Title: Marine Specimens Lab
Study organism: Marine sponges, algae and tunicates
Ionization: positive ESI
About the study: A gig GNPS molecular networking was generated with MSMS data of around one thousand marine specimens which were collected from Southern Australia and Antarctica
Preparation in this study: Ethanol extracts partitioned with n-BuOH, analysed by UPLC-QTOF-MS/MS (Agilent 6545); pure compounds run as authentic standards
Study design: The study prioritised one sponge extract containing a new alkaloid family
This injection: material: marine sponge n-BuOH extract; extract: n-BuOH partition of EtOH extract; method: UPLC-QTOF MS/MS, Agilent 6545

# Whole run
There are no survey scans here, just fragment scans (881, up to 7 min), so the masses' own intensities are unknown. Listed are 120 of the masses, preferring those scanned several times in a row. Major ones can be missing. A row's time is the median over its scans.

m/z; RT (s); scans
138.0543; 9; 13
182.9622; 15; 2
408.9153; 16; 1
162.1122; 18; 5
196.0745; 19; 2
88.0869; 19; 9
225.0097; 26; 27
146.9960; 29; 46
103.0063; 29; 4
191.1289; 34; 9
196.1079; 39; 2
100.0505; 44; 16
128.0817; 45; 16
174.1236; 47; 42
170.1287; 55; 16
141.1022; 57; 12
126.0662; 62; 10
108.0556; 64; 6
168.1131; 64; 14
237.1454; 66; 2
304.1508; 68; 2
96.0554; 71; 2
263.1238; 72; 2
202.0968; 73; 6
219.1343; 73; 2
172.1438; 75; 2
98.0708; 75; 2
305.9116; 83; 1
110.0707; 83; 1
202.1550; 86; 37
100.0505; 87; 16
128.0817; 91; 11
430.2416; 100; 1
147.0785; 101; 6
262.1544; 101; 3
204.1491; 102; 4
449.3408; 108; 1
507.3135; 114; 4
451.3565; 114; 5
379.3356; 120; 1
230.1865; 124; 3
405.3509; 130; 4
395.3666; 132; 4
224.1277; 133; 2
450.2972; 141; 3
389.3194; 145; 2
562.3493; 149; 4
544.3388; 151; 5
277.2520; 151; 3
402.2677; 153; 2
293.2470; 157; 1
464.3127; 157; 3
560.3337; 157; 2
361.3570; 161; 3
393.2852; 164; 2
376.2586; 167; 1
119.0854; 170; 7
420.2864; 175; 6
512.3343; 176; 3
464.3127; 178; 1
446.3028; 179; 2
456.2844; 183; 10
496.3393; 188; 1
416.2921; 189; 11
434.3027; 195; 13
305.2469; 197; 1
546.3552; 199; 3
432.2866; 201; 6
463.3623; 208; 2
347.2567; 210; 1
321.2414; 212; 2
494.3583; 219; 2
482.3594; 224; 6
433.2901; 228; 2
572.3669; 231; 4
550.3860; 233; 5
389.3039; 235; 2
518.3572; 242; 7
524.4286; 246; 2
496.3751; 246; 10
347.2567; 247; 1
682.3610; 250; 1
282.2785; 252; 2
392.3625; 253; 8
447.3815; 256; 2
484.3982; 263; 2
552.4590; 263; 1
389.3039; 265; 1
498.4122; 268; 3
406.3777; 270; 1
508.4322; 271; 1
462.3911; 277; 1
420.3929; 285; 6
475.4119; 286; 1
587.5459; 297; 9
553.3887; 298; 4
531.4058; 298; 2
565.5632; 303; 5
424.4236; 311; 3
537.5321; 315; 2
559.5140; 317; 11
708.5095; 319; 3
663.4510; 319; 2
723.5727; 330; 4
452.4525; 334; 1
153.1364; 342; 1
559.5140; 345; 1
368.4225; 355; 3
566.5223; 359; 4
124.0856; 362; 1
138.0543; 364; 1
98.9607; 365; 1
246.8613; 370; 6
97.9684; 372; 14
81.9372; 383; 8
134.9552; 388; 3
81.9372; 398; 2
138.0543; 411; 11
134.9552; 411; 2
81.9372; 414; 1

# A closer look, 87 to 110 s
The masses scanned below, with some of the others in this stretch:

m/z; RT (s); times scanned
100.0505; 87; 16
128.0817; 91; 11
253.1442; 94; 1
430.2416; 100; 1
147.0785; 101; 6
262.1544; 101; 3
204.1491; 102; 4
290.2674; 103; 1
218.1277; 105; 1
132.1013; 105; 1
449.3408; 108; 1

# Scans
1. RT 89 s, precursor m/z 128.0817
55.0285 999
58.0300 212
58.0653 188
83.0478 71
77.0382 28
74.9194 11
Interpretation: Likely formula C5H9N3O ([M+H]+, ion C5H10N3O+). Confidence 0.91.
Peak assignments:
  55.0285: C2H3N2+ (C3H7NO lost)
  58.0300: C2H4NO+ (C3H6N2 lost)
  58.0653: C3H8N+ (C2H2N2O lost)

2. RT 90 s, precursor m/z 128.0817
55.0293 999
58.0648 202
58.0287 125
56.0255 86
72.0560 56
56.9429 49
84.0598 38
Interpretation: Likely formula C5H9N3O ([M+H]+, ion C5H10N3O+). Confidence 0.90.
Peak assignments:
  55.0293: C2H3N2+ (C3H7NO lost)
  58.0287: C2H4NO+ (C3H6N2 lost)
  58.0648: C3H8N+ (C2H2N2O lost)

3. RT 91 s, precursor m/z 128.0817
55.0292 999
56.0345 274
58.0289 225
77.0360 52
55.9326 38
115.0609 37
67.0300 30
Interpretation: Likely formula C5H9N3O ([M+H]+, ion C5H10N3O+). Confidence 0.92.
Peak assignments:
  55.0292: C2H3N2+ (C3H7NO lost)
  58.0289: C2H4NO+ (C3H6N2 lost)

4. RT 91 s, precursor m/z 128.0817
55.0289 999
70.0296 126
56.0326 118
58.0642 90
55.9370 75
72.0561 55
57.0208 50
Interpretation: Likely formula C5H9N3O ([M+H]+, ion C5H10N3O+). Confidence 0.90.
Peak assignments:
  55.0289: C2H3N2+ (C3H7NO lost)
  58.0642: C3H8N+ (C2H2N2O lost)
  70.0296: C3H4NO+ (C2H6N2 lost)

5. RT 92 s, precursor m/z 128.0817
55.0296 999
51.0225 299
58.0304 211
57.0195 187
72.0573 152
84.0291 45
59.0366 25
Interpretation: Likely formula C5H9N3O ([M+H]+, ion C5H10N3O+). Confidence 0.91.
Peak assignments:
  51.0225: C4H3+ (CH7N3O lost)
  55.0296: C2H3N2+ (C3H7NO lost)

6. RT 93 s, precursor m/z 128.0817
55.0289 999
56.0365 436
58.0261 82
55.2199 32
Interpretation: Likely formula C5H9N3O ([M+H]+, ion C5H10N3O+). Confidence 0.81.
Peak assignments:
  55.0289: C2H3N2+ (C3H7NO lost)
Structure candidates for C5H9N3O [M+H]+, most likely first:
  5-ethoxy-2,5-dihydro-1,2,4-triazine, CCOC1C=NNC=N1 (0.14)
  something else (0.86)

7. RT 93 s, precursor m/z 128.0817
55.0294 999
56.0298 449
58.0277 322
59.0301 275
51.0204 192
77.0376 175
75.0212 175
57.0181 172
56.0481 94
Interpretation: The ion is C5H10N3O+. A better scan would help confirm this. Some main peaks are unassigned, so the spectrum may be mixed.

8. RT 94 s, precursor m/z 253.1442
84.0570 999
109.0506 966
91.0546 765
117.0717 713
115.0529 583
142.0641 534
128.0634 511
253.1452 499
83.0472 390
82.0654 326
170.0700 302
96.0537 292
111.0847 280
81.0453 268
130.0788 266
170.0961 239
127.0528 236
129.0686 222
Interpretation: By mass alone: 91.0546 C7H7+, 82.0654 C5H8N+, 81.0453 C4H5N2+.

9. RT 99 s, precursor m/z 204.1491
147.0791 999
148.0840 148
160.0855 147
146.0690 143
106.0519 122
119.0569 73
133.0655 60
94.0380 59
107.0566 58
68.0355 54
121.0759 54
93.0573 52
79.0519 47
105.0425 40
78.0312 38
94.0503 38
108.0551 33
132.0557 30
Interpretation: Likely formula C12H17N3 ([M+H]+, ion C12H18N3+). Confidence 0.95.
Peak assignments:
  121.0759: C7H9N2+ (C5H9N lost)
  160.0855: C9H10N3+ (C3H8 lost)

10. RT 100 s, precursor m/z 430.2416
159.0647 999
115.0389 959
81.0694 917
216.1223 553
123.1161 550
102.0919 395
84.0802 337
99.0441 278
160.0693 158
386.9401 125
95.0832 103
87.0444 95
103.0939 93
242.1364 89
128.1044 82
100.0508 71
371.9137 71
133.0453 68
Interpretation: Likely COC(=O)CCC(=O)OCCN1C(C)(C)CC(OC(=O)CCC(=O)OC)CC1(C)C (C21H35NO8, [M+H]+). Confidence 0.73.
Peak assignments:
  81.0694: C6H9+
  84.0802: C5H10N+ tetrahydropyridinium (piperidine type)
  87.0444: C4H7O2+ from *CCC(=O)OC
  99.0441: C5H7O2+
  102.0919: C5H12NO+
  115.0389: C5H7O3+ from *C(=O)CCC(=O)OC
  123.1161: C9H15+
  159.0647: C7H11O4+ from *CCOC(=O)CCC(=O)OC
  216.1223: C10H18NO4+
  242.1364: C12H20NO4+
Structure candidates for C21H35NO8 [M+H]+, most likely first:
  COC(=O)CCC(=O)OCCN1C(C)(C)CC(OC(=O)CCC(=O)OC)CC1(C)C (0.73)
  something else (0.27)

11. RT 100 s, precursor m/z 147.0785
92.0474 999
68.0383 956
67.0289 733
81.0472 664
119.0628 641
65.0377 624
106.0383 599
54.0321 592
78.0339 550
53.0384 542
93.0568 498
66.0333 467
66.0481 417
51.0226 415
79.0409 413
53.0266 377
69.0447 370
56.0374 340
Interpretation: By mass alone: 78.0339 C5H4N+, 69.0447 C3H5N2+.

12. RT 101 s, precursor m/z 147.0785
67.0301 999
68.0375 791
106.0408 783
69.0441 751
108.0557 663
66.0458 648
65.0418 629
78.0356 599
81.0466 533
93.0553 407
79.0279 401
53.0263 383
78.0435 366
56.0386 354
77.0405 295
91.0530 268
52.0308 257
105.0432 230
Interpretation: No annotation.

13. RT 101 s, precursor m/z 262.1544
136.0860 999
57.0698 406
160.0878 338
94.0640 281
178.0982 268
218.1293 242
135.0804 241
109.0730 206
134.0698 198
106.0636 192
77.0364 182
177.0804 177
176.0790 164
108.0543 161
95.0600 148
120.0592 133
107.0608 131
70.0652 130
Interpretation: Tentative composition C14H20N3O2+. Confidence 0.59.
Peak assignments:
  57.0698: C4H9+
  70.0652: C4H8N+
  94.0640: C6H8N+
  95.0600: C5H7N2+
  106.0636: C7H8N+
  107.0608: C6H7N2+
  108.0543: C5H6N3+
  134.0698: C7H8N3+
  135.0804: C9H11O+
  136.0860: C7H10N3+
  160.0878: C9H10N3+
  178.0982: C9H12N3O+ (C5H8O lost)
  218.1293: C12H16N3O+ (C2H4O lost)

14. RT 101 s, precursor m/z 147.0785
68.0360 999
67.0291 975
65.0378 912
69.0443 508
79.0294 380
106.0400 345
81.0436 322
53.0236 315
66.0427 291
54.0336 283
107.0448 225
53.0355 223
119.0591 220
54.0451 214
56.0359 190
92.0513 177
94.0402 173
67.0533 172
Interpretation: Not annotated.

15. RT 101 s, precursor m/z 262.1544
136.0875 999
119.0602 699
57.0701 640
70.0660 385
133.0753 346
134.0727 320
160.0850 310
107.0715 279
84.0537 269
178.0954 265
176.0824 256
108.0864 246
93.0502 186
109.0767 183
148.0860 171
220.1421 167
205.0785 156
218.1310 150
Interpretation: Tentative formulas, best first: C14H20N3O2+, score 0.52. The first would be C14H19N3O2 as [M+H]+. Under C14H20N3O2+: fragment formulas: 220.1421 C12H18N3O+, 176.0824 C9H10N3O+, 148.0860 C8H10N3+, 136.0875 C7H10N3+, 133.0753 C8H9N2+, 119.0602 C7H7N2+, 109.0767 C6H9N2+, 70.0660 C4H8N+, 57.0701 C4H9+.

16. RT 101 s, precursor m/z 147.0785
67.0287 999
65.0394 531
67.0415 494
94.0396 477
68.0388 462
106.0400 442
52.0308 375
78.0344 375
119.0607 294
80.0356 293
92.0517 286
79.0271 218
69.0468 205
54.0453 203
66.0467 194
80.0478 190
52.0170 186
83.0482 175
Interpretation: By mass alone: 78.0344 C5H4N+, 65.0394 C5H5+.

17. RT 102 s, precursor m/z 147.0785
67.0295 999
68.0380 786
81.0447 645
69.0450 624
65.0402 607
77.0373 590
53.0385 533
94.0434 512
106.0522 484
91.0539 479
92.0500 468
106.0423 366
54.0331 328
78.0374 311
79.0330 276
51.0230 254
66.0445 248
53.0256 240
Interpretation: By mass alone: 92.0500 C6H6N+, 81.0447 C4H5N2+, 69.0450 C3H5N2+, 53.0385 C4H5+, 51.0230 C4H3+.

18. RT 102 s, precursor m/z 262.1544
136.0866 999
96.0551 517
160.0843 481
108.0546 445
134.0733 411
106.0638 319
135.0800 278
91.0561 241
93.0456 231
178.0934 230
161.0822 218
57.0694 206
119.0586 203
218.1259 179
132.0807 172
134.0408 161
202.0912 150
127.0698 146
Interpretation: By mass alone: 132.0807 C9H10N+, 57.0694 C4H9+.

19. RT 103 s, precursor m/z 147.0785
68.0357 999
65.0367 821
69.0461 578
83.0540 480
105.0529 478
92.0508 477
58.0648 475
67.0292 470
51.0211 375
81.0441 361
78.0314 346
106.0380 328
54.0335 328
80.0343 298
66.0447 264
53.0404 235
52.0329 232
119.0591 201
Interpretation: By mass alone: 69.0461 C3H5N2+.

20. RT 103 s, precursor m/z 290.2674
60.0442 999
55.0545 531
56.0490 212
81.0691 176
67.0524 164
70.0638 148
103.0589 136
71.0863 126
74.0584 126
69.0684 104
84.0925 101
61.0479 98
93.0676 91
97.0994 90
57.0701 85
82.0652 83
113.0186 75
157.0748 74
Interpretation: Likely formula C16H35NO3 ([M+H]+, ion C16H36NO3+). A better scan would help confirm this. Confidence 0.70.
Peak assignments:
  55.0545: C4H7+
  56.0490: C3H6N+
  57.0701: C4H9+
  60.0442: C2H6NO+
  69.0684: C5H9+
  70.0638: C4H8N+
  71.0863: C5H11+
  74.0584: C3H8NO+
  81.0691: C6H9+
  82.0652: C5H8N+

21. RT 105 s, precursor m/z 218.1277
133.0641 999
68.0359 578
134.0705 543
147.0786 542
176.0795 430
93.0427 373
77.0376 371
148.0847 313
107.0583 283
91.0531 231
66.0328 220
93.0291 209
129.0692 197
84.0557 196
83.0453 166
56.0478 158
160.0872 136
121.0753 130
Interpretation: Tentative formulas, best first: C12H16N3O+, score 0.50. The first would be C12H15N3O as [M+H]+. Under C12H16N3O+: assigned ions: 160.0872 C9H10N3+, 134.0705 C7H8N3+, 133.0641 C9H9O+, 129.0692 C10H9+, 121.0753 C7H9N2+, 91.0531 C7H7+, 84.0557 C3H6N3+, 77.0376 C6H5+, 66.0328 C4H4N+.

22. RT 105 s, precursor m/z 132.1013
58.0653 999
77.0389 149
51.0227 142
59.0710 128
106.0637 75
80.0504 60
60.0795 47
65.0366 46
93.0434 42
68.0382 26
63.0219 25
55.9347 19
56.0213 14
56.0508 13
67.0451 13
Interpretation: The ion is C6H14NO2+. A better scan would help confirm this. Confidence 0.98.
Peak assignments:
  51.0227: C4H3+
  58.0653: C3H8N+ (C3H6O2 lost)
  60.0795: C3H10N+ (C3H4O2 lost)
  80.0504: C5H6N+
Structure candidates, most likely first:
  Alanine betaine, CC(C(=O)[O-])[N+](C)(C)C as [M+H]+ (0.30)
  (2-methoxy-2-oxoethyl)-trimethylazanium, COC(=O)C[N+](C)(C)C as [M]+ (0.06)
  Beta-alanine betaine, C[N+](C)(C)CCC(=O)[O-] as [M+H]+ (0.04)
  (3-hydroxy-2-oxopropyl)-trimethylazanium, C[N+](C)(C)CC(=O)CO as [M]+ (0.03)
  something else (0.57)

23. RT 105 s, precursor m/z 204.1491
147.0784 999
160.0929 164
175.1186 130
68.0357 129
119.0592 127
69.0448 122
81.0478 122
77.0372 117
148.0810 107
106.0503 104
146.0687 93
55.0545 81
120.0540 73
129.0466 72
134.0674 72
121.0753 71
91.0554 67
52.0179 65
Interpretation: Tentative composition C12H18N3+. Confidence 0.59.
Peak assignments:
  52.0179: C3H2N+
  55.0545: C4H7+
  69.0448: C3H5N2+
  77.0372: C6H5+
  91.0554: C7H7+
  119.0592: C7H7N2+ (C5H11N lost)
  120.0540: C6H6N3+ (C6H12 lost)
  121.0753: C7H9N2+ (C5H9N lost)

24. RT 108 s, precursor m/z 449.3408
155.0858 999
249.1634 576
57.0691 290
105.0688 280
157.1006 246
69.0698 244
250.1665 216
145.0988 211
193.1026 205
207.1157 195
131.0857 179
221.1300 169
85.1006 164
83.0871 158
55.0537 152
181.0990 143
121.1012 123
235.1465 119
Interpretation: By mass alone: 155.0858 C12H11+, 131.0857 C10H11+, 121.1012 C9H13+, 85.1006 C6H13+, 69.0698 C5H9+, 57.0691 C4H9+, 55.0537 C4H7+.

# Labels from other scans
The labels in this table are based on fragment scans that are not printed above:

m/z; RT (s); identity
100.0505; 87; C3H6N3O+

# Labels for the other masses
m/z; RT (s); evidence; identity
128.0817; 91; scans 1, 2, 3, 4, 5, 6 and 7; probably C5H9N3O [M+H]+
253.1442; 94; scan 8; no label
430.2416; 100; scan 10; likely COC(=O)CCC(=O)OCCN1C(C)(C)CC(OC(=O)CCC(=O)OC)CC1(C)C, C21H35NO8 [M+H]+, usually a lab contaminant
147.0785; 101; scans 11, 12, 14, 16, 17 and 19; no label
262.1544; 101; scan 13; tentatively C14H20N3O2+
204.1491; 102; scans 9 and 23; probably C12H17N3 [M+H]+
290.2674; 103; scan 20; probably C16H35NO3 [M+H]+
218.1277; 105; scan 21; no label
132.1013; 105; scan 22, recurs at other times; probably C6H14NO2+ (perhaps background, or a peak's tail)
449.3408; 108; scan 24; no label